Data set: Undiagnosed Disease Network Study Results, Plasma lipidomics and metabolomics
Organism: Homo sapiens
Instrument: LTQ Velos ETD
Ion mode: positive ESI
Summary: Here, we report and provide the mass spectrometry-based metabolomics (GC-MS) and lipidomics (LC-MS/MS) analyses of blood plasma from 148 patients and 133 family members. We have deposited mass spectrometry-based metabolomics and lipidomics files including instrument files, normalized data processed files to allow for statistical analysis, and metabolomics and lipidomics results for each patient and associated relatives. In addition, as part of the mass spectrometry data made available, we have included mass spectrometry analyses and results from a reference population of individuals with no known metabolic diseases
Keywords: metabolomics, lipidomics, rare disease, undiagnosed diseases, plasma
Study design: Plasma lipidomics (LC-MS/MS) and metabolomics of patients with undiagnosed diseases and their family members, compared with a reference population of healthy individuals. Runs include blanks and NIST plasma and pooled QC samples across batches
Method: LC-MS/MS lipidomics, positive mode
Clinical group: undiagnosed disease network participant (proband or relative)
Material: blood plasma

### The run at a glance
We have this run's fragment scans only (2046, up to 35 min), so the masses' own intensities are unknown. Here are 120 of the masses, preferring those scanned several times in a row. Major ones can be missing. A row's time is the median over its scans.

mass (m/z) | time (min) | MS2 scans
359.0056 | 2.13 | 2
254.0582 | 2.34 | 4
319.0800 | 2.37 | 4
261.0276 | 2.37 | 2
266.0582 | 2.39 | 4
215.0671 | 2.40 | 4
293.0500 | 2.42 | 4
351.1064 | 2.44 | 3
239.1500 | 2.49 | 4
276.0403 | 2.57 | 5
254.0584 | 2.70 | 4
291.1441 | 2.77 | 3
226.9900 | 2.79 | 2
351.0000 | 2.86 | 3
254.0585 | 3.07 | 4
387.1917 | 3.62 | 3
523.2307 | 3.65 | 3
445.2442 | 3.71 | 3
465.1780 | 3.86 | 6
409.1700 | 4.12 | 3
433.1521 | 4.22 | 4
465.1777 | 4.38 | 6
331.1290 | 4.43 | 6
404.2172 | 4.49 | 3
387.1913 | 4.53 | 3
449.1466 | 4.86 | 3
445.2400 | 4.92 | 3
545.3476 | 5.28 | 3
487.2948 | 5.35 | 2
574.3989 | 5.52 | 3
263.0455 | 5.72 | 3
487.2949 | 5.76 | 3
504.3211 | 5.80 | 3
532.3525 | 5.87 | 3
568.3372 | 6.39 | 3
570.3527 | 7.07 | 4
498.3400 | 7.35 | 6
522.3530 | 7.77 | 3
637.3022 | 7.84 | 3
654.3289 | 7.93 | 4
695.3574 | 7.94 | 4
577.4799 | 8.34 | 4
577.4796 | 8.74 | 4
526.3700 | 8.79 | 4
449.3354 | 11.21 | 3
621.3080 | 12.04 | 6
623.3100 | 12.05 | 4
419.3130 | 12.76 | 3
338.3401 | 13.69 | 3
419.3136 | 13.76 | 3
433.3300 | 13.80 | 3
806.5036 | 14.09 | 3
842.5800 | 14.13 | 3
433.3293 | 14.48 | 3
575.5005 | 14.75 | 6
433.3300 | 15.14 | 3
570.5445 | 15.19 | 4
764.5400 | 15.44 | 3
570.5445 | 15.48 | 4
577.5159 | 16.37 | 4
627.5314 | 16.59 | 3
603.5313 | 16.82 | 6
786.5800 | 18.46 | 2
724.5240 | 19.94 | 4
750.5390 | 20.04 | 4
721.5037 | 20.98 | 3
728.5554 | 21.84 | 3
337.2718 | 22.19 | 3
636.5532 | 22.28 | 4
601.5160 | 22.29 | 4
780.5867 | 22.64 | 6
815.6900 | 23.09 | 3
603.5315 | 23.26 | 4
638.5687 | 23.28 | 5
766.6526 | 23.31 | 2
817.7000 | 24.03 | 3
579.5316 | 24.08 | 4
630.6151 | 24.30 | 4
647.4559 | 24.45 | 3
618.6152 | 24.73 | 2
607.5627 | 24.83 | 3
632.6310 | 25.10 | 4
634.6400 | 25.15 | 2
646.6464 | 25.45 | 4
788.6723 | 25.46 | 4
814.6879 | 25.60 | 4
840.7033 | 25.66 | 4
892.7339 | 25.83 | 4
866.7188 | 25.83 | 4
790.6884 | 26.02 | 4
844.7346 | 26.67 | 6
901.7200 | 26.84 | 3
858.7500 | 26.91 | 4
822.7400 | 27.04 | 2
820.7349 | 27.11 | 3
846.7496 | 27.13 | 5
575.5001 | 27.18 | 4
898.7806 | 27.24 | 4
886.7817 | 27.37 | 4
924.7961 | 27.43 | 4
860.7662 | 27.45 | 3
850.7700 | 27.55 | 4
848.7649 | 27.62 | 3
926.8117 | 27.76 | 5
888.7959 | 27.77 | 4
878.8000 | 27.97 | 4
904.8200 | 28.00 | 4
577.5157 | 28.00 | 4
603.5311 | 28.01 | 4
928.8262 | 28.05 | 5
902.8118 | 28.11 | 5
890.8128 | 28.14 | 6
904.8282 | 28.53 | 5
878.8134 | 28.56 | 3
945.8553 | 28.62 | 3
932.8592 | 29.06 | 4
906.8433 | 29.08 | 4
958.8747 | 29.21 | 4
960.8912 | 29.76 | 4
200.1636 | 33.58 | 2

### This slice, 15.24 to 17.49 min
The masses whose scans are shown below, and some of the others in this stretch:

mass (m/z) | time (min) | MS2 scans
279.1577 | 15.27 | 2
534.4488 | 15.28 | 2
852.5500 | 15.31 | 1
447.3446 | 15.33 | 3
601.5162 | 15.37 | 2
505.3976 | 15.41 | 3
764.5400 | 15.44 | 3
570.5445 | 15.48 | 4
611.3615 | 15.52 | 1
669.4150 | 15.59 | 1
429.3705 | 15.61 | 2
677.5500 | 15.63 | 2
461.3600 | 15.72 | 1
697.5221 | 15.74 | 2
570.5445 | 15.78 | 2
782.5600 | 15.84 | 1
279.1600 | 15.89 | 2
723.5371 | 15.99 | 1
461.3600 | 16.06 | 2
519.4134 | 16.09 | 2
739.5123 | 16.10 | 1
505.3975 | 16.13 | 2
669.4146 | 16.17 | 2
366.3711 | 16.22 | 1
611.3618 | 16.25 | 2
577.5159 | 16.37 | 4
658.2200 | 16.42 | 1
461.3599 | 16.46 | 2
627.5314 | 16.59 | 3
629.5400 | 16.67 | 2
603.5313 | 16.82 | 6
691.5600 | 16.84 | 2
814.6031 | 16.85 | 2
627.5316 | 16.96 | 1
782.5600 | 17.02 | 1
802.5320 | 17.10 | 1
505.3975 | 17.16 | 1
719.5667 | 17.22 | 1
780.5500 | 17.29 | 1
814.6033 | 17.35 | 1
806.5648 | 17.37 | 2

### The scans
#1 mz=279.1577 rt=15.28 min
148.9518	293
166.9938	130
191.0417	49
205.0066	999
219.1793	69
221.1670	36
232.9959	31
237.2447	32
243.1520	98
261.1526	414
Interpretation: The ion is C16H23O4+. This scan alone may not settle the call. Some main peaks are unassigned, so the spectrum may be mixed.

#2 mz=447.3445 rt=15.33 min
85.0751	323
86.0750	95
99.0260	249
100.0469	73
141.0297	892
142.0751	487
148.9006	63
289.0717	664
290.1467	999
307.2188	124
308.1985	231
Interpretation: Best ion formula, uncertain: C28H47O4+. This scan alone may not settle the call. Some main peaks are unassigned, so the spectrum may be mixed.

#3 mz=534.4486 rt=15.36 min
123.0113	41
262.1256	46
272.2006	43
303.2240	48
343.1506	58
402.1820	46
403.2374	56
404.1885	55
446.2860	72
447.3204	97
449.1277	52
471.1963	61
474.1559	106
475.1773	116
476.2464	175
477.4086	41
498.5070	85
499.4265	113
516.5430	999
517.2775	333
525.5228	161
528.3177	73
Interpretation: Best ion formula, uncertain: C33H60NO4+. This scan alone may not settle the call. Some main peaks are unassigned, so the spectrum may be mixed.

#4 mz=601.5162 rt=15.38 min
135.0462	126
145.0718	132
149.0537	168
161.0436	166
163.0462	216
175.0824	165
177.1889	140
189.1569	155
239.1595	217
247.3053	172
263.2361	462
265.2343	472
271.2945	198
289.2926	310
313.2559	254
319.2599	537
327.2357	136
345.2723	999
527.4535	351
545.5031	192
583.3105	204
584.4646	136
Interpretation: Best ion formula, uncertain: C39H69O4+. This scan alone may not settle the call.

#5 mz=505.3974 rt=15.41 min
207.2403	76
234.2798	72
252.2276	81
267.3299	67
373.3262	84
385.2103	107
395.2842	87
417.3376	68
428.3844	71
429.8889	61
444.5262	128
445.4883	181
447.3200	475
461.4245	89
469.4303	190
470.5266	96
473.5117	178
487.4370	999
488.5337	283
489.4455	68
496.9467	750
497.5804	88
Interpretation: Best ion formula, uncertain: C30H53N2O4+. This scan alone may not settle the call. Some main peaks are unassigned, so the spectrum may be mixed.

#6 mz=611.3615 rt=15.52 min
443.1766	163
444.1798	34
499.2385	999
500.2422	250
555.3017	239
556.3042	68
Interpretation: Best ion formula, uncertain: C40H52O3P+. Estimated probability 0.66.
Candidates for C40H51O3P [M+H]+, with the chance of each: CC(C)(C)c1ccc(OP(Oc2ccc(-c3ccccc3)cc2)Oc2ccc(C(C)(C)C)cc2C(C)(C)C)c(C(C)(C)C)c1 (in silico), p=10% | not listed, p=90%
Assigned peaks: 555.3017 = C36H44O3P+ (loss of C4H8) | 499.2385 = C32H36O3P+ | 443.1766 = C28H28O3P+

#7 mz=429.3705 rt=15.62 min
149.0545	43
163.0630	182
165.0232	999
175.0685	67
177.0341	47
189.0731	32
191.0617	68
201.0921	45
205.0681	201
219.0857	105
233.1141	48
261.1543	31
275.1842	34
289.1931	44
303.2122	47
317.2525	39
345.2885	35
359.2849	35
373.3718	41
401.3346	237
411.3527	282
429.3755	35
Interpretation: The ion is C29H49O2+. This scan alone may not settle the call. Some main peaks are unassigned, so the spectrum may be mixed.

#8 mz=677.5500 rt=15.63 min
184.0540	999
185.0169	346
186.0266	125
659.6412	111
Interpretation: Likely inorganic or metal-containing ion. This scan alone may not settle the call. Estimated probability 0.71.

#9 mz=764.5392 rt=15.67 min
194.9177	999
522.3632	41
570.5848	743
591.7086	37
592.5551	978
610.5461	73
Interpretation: Best ion formula, uncertain: C40H79NO10P+. This scan alone may not settle the call. Estimated probability 0.71.

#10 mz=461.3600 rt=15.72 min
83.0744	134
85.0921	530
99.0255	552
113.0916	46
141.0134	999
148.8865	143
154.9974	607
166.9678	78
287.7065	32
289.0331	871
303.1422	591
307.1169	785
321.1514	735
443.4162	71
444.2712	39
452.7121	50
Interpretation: The ion is C29H49O4+. This scan alone may not settle the call. Some main peaks are unassigned, so the spectrum may be mixed.

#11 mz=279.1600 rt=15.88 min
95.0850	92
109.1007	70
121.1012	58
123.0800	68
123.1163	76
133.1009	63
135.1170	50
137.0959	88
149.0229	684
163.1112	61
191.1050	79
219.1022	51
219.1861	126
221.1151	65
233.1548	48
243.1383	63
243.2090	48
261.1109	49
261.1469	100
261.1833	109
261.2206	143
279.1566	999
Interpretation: Low-mass fragments fit 163.1112 C11H15O+, 137.0959 C9H13O+, 133.1009 C10H13+, 123.1163 C9H15+, 123.0800 C8H11O+, 121.1012 C9H13+, 109.1007 C8H13+, 95.0850 C7H11+. No confident formula. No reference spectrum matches.

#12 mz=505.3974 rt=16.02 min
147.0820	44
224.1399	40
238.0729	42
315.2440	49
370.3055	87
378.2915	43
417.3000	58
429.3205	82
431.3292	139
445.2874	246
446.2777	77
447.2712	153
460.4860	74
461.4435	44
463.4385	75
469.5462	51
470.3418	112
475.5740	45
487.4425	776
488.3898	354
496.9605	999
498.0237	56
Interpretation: Best ion formula, uncertain: C30H53N2O4+. This scan alone may not settle the call. Some main peaks are unassigned, so the spectrum may be mixed.

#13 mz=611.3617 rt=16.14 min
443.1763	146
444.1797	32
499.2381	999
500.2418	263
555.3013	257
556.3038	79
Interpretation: Best ion formula, uncertain: C40H52O3P+. Estimated probability 0.66.
Candidates for C40H51O3P [M+H]+, with the chance of each: CC(C)(C)c1ccc(OP(Oc2ccc(-c3ccccc3)cc2)Oc2ccc(C(C)(C)C)cc2C(C)(C)C)c(C(C)(C)C)c1 (in silico), p=10% | not listed, p=90%
Assigned peaks: 555.3013 = C36H44O3P+ (loss of C4H8) | 499.2381 = C32H36O3P+ | 443.1763 = C28H28O3P+

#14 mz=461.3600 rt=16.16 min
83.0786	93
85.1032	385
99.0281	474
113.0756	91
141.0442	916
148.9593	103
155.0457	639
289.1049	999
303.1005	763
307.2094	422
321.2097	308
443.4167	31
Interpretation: Best ion formula, uncertain: C29H49O4+. This scan alone may not settle the call. Some main peaks are unassigned, so the spectrum may be mixed.

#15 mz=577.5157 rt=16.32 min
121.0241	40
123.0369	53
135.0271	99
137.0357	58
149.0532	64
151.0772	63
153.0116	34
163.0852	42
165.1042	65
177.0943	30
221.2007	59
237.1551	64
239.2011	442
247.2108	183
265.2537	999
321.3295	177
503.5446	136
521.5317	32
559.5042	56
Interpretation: Best ion formula, uncertain: C37H69O4+.

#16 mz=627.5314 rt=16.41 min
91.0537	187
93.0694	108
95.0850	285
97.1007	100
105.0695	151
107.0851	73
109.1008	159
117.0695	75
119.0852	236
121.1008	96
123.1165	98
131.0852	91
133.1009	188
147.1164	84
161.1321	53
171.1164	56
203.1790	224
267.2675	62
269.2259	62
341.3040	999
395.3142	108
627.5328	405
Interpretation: Best ion formula, uncertain: C41H71O4+.
Assigned peaks: 627.5328 = precursor | 395.3142 = C24H43O4+ | 341.3040 = C21H41O3+ | 269.2259 = C20H29+ | 267.2675 = C18H35O+ | 203.1790 = C15H23+ | 171.1164 = C13H15+ | 161.1321 = C12H17+ | 147.1164 = C11H15+ | 133.1009 = C10H13+ | 131.0852 = C10H11+ | 123.1165 = C9H15+ | 121.1008 = C9H13+ | 119.0852 = C9H11+ | 117.0695 = C9H9+ | 109.1008 = C8H13+ | 107.0851 = C8H11+ | 105.0695 = C8H9+ | 97.1007 = C7H13+ | 95.0850 = C7H11+ | 93.0694 = C7H9+ | 91.0537 = C7H7+

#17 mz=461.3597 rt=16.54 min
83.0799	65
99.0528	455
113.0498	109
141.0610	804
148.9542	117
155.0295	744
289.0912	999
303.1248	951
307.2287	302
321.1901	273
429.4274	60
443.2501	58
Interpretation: The ion is C29H49O4+. This scan alone may not settle the call. Some main peaks are unassigned, so the spectrum may be mixed.

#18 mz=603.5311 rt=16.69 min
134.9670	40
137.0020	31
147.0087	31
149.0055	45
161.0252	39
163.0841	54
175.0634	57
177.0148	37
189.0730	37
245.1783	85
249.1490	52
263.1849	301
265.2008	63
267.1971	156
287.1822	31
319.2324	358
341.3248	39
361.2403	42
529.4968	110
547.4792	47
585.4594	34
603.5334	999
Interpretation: Best ion formula, uncertain: C39H71O4+. This scan alone may not settle the call.

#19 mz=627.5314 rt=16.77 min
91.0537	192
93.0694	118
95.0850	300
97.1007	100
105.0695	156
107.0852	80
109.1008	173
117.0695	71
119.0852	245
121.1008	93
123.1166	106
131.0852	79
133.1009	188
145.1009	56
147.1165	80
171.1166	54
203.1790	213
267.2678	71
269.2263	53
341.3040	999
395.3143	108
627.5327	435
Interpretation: Best ion formula, uncertain: C41H71O4+.
Assigned peaks: 627.5327 = precursor | 395.3143 = C24H43O4+ | 341.3040 = C21H41O3+ | 269.2263 = C20H29+ | 267.2678 = C18H35O+ | 203.1790 = C15H23+ | 171.1166 = C13H15+ | 147.1165 = C11H15+ | 145.1009 = C11H13+ | 133.1009 = C10H13+ | 131.0852 = C10H11+ | 123.1166 = C9H15+ | 121.1008 = C9H13+ | 119.0852 = C9H11+ | 117.0695 = C9H9+ | 109.1008 = C8H13+ | 107.0852 = C8H11+ | 105.0695 = C8H9+ | 97.1007 = C7H13+ | 95.0850 = C7H11+ | 93.0694 = C7H9+ | 91.0537 = C7H7+

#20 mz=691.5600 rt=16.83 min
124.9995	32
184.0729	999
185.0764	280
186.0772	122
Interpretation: Likely inorganic or metal-containing ion. This scan alone may not settle the call. Estimated probability 0.78.

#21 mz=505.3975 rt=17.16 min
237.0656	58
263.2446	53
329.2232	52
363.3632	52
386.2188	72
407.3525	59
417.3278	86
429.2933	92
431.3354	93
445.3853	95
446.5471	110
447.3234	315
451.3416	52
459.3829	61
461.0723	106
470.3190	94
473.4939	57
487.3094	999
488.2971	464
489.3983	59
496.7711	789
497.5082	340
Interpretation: Best ion formula, uncertain: C30H53N2O4+. This scan alone may not settle the call. Some main peaks are unassigned, so the spectrum may be mixed.

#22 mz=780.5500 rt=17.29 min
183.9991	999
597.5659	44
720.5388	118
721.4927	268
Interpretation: Probably PC 36:5, C44H78NO8P, as [M+H]+. Estimated probability 0.80.
Assigned peaks: 183.9991 = C3H7NO6P+

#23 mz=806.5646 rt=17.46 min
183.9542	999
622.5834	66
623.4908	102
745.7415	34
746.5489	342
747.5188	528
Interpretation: C46H81NO8P+; most likely C46H80NO8P as [M+H]+. No structure assigned. This scan alone may not settle the call. Estimated probability 0.82.
Assigned peaks: 747.5188 = C43H74NO7P+• | 623.4908 = C40H65NO4+•

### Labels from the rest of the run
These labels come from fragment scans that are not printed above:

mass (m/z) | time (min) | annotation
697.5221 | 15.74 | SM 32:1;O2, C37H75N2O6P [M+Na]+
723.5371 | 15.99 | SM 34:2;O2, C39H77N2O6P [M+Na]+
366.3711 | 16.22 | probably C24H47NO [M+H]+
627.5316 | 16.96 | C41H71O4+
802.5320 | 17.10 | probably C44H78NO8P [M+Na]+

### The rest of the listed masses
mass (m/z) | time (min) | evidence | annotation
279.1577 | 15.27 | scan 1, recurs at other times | probably C16H23O4+ (the spectrum may be mixed) (perhaps background, or a peak's tail)
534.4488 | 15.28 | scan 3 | tentatively C33H60NO4+ (the spectrum may be mixed)
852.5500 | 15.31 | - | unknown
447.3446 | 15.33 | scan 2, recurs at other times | tentatively C28H47O4+ (the spectrum may be mixed) (perhaps background, or a peak's tail)
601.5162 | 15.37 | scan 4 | tentatively C39H69O4+
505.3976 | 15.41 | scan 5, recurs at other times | tentatively C30H53N2O4+ (the spectrum may be mixed) (perhaps background, or a peak's tail)
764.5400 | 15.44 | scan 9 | tentatively C40H79NO10P+
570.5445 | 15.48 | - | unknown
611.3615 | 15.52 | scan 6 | tentatively C40H52O3P+
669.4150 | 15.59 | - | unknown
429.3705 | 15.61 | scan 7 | probably C29H49O2+ (the spectrum may be mixed)
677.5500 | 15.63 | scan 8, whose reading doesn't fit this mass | unknown
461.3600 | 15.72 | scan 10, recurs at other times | probably C29H49O4+ (the spectrum may be mixed) (perhaps background, or a peak's tail)
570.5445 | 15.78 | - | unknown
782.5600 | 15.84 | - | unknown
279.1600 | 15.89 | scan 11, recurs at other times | unknown (perhaps background, or a peak's tail)
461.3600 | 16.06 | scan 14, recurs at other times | tentatively C29H49O4+ (the spectrum may be mixed) (perhaps background, or a peak's tail)
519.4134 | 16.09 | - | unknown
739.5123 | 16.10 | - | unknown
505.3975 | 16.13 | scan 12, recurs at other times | tentatively C30H53N2O4+ (the spectrum may be mixed) (perhaps background, or a peak's tail)
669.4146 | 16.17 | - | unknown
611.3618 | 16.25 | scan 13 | tentatively C40H52O3P+
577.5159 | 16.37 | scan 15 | tentatively C37H69O4+
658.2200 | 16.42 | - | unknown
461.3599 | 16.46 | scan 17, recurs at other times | probably C29H49O4+ (the spectrum may be mixed) (perhaps background, or a peak's tail)
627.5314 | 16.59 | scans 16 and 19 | tentatively C41H71O4+
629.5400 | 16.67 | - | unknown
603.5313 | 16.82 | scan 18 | tentatively C39H71O4+
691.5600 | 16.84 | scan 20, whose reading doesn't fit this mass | unknown
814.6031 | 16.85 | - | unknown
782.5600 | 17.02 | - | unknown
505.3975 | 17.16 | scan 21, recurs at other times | tentatively C30H53N2O4+ (the spectrum may be mixed) (perhaps background, or a peak's tail)
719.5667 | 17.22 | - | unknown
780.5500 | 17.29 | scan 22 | likely PC 36:5, C44H78NO8P [M+H]+
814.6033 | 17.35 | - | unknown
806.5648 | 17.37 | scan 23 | probably C46H80NO8P [M+H]+